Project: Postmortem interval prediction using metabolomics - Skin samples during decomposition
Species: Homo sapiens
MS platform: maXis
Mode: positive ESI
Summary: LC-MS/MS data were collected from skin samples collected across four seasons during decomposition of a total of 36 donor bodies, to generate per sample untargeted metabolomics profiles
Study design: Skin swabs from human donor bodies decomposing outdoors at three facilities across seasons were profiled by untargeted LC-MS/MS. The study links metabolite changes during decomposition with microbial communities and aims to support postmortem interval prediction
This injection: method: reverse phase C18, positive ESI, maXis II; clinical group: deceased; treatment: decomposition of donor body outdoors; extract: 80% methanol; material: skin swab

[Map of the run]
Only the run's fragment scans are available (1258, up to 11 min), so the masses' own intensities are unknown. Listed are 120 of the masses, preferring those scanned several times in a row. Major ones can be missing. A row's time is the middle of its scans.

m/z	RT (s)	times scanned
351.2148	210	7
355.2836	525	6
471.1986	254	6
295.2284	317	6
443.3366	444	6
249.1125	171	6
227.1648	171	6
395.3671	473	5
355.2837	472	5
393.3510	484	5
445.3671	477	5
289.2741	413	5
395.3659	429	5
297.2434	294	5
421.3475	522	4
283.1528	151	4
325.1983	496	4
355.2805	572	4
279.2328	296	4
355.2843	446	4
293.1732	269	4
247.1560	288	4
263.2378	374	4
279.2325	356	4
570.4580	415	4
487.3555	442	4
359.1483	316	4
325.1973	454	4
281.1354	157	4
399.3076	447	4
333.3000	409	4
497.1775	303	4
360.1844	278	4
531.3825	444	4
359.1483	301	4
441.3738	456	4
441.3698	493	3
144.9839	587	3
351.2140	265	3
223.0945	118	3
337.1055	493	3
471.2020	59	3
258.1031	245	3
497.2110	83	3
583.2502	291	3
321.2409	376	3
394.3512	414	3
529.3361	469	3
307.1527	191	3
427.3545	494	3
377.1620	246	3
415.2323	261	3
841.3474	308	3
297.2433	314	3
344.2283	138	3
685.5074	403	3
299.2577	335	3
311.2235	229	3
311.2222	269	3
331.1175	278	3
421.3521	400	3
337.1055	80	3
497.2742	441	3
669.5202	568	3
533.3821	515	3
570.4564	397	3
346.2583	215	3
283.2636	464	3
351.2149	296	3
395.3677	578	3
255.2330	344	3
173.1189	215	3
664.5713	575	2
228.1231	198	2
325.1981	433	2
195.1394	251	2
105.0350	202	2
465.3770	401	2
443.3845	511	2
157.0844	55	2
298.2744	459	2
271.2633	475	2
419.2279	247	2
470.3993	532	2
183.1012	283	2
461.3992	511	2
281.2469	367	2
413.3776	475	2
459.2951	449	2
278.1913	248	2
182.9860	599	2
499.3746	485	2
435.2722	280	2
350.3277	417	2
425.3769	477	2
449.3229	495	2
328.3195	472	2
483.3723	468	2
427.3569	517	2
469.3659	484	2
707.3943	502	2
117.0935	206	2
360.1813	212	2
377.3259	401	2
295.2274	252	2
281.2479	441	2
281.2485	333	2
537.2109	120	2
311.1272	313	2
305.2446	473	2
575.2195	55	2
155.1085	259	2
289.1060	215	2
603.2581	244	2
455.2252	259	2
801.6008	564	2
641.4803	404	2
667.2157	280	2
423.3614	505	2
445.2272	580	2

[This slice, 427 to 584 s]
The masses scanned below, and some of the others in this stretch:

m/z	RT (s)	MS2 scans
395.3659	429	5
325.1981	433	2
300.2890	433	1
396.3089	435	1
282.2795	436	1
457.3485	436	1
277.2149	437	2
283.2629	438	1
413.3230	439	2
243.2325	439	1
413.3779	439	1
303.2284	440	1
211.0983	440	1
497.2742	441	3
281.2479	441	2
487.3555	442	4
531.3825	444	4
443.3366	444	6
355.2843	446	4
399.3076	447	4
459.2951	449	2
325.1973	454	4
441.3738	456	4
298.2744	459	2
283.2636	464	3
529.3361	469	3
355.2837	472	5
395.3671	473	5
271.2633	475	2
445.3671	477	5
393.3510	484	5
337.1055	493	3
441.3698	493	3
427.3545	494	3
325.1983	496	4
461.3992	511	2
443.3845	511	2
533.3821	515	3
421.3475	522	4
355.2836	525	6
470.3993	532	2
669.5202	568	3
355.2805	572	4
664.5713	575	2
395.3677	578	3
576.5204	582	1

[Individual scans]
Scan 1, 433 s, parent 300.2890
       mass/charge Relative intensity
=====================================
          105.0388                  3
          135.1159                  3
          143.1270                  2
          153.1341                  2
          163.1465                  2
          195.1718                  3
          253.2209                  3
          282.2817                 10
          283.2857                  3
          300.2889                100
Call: Ion formula C18H38NO2+; adduct and structure open.

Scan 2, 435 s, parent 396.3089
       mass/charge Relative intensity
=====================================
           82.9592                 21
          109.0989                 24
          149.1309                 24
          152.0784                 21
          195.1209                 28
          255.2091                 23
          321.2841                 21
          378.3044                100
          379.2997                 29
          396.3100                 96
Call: Best ion formula, uncertain: C23H42NO4+.

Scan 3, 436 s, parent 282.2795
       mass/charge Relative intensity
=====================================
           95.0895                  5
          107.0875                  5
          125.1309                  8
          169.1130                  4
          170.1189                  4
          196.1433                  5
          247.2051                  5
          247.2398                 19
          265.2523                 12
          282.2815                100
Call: Best ion formula, uncertain: C18H36NO+.

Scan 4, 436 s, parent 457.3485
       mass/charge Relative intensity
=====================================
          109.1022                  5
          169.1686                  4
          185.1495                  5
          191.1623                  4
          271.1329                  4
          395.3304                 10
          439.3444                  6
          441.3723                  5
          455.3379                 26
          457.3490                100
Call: By mass alone: 169.1686 C10H21N2+, 109.1022 C8H13+.

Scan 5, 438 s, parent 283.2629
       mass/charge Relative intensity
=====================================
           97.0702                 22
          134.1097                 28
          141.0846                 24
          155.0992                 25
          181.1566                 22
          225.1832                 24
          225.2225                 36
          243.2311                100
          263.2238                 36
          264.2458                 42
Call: A weak lead: FA 18:1, C18H34O2, [M+H]+. Much of the strong signal is not assigned to this ion.

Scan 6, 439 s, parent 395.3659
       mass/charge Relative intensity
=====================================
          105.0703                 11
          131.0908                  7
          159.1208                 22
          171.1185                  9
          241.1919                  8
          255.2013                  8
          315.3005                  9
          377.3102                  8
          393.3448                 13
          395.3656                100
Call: Best ion formula, uncertain: C29H47+. This scan alone may not settle the call.

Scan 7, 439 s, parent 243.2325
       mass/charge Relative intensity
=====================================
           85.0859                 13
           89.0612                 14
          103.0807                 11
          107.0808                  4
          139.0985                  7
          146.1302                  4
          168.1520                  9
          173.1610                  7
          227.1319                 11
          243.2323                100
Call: Best ion formula, uncertain: C15H31O2+. This scan alone may not settle the call.

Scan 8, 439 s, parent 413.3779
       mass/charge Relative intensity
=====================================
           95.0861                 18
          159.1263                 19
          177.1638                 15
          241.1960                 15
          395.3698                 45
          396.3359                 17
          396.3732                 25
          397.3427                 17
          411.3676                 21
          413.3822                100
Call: Best ion formula, uncertain: C29H49O+.

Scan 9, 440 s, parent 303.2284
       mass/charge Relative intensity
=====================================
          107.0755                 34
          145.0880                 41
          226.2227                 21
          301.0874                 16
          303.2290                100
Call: Best ion formula, uncertain: C18H32NaO2+. This ion alone may not settle the call.

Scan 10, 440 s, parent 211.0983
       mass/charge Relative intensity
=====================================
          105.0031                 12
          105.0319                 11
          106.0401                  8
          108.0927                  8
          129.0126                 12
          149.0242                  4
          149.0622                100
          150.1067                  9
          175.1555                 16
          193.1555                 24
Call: Ion formula C11H15O4+; adduct and structure open. This scan alone may not settle the call. Much of the strong signal is not assigned to this ion.

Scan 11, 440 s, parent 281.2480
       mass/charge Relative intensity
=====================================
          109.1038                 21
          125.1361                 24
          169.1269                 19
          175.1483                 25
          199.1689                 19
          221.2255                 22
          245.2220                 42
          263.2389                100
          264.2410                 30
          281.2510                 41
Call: Ion formula C18H33O2+; adduct and structure open. Much of the strong signal is not assigned to this ion.

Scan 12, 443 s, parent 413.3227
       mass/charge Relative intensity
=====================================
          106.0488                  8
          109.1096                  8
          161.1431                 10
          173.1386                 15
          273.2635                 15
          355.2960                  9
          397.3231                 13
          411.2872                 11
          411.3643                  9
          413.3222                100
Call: Best ion formula, uncertain: C22H46NaO5+. This ion alone may not settle the call.

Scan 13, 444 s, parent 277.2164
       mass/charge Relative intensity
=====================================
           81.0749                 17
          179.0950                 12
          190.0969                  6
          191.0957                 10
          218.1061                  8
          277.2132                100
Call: Best ion formula, uncertain: C18H29O2+. This scan alone may not settle the call.

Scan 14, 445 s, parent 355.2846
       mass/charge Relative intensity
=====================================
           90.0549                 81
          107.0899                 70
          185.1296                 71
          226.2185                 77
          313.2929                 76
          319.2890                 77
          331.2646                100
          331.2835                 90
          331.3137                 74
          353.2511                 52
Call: Best ion formula, uncertain: C21H39O4+. This scan alone may not settle the call.

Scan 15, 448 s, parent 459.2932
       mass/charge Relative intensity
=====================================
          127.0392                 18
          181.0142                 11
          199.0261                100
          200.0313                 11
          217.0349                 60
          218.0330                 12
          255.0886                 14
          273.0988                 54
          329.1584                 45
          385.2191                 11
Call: C24H43O8+; most likely C24H42O8 as [M+H]+. No structure assigned. (p = 0.93).
Candidates for C24H42O8 [M+H]+, with the chance of each: 0.40 tetrabutyl butane-1,2,3,4-tetracarboxylate, CCCCOC(=O)CC(C(=O)OCCCC)C(CC(=O)OCCCC)C(=O)OCCCC; 0.10 tetrakis(2-methylpropyl) butane-1,2,3,4-tetracarboxylate, CC(C)COC(=O)CC(C(=O)OCC(C)C)C(CC(=O)OCC(C)C)C(=O)OCC(C)C; 0.04 tetrabutan-2-yl butane-1,2,3,4-tetracarboxylate, CCC(C)OC(=O)CC(C(=O)OC(C)CC)C(CC(=O)OC(C)CC)C(=O)OC(C)CC; 0.04 tetrabutyl butane-1,2,2,4-tetracarboxylate, CCCCOC(=O)CCC(CC(=O)OCCCC)(C(=O)OCCCC)C(=O)OCCCC; 0.42 not listed
Fragment ions: 385.2191 C20H33O7+; 329.1584 C16H25O7+; 273.0988 C12H17O7+; 217.0349 C8H9O7+; 181.0142 C8H5O5+; 127.0392 C6H7O3+

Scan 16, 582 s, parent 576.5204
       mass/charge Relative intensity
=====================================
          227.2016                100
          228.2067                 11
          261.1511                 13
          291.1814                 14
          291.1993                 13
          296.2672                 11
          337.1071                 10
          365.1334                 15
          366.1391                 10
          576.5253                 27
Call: Ranked ion formulas (unconfirmed): C33H70NO6+ 0.32.

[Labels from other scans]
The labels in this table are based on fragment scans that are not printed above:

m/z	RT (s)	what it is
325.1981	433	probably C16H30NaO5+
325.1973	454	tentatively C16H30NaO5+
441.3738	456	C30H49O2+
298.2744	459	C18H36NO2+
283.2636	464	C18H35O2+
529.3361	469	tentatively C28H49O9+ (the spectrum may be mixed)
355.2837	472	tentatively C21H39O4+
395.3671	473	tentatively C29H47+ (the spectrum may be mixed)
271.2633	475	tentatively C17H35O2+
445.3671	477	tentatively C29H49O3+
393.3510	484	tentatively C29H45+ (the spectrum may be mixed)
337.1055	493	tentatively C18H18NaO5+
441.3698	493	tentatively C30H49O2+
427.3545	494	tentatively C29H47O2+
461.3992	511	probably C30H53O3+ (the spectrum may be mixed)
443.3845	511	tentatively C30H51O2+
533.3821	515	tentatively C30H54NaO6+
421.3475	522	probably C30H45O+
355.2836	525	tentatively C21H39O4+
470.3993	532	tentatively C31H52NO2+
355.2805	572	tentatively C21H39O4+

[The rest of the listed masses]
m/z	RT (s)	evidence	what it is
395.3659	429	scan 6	tentatively C29H47+
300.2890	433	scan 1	probably C18H38NO2+
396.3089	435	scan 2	tentatively C23H42NO4+
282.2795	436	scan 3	tentatively C18H36NO+
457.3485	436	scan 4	unknown
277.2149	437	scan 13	tentatively C18H29O2+
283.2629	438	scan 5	tentatively FA 18:1, C18H34O2 [M+H]+ (the spectrum may be mixed)
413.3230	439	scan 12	tentatively C22H46NaO5+
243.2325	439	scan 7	tentatively C15H31O2+
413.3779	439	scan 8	tentatively C29H49O+
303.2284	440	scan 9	tentatively C18H32NaO2+
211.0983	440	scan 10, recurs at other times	probably C11H15O4+ (the spectrum may be mixed) (perhaps background, or a peak's tail)
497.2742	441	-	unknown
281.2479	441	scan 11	probably C18H33O2+ (the spectrum may be mixed)
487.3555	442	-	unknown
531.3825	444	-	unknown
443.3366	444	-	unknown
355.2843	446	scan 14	tentatively C21H39O4+
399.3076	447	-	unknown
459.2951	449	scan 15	probably C24H42O8 [M+H]+
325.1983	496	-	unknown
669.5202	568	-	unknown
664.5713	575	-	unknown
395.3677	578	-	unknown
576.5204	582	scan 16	unknown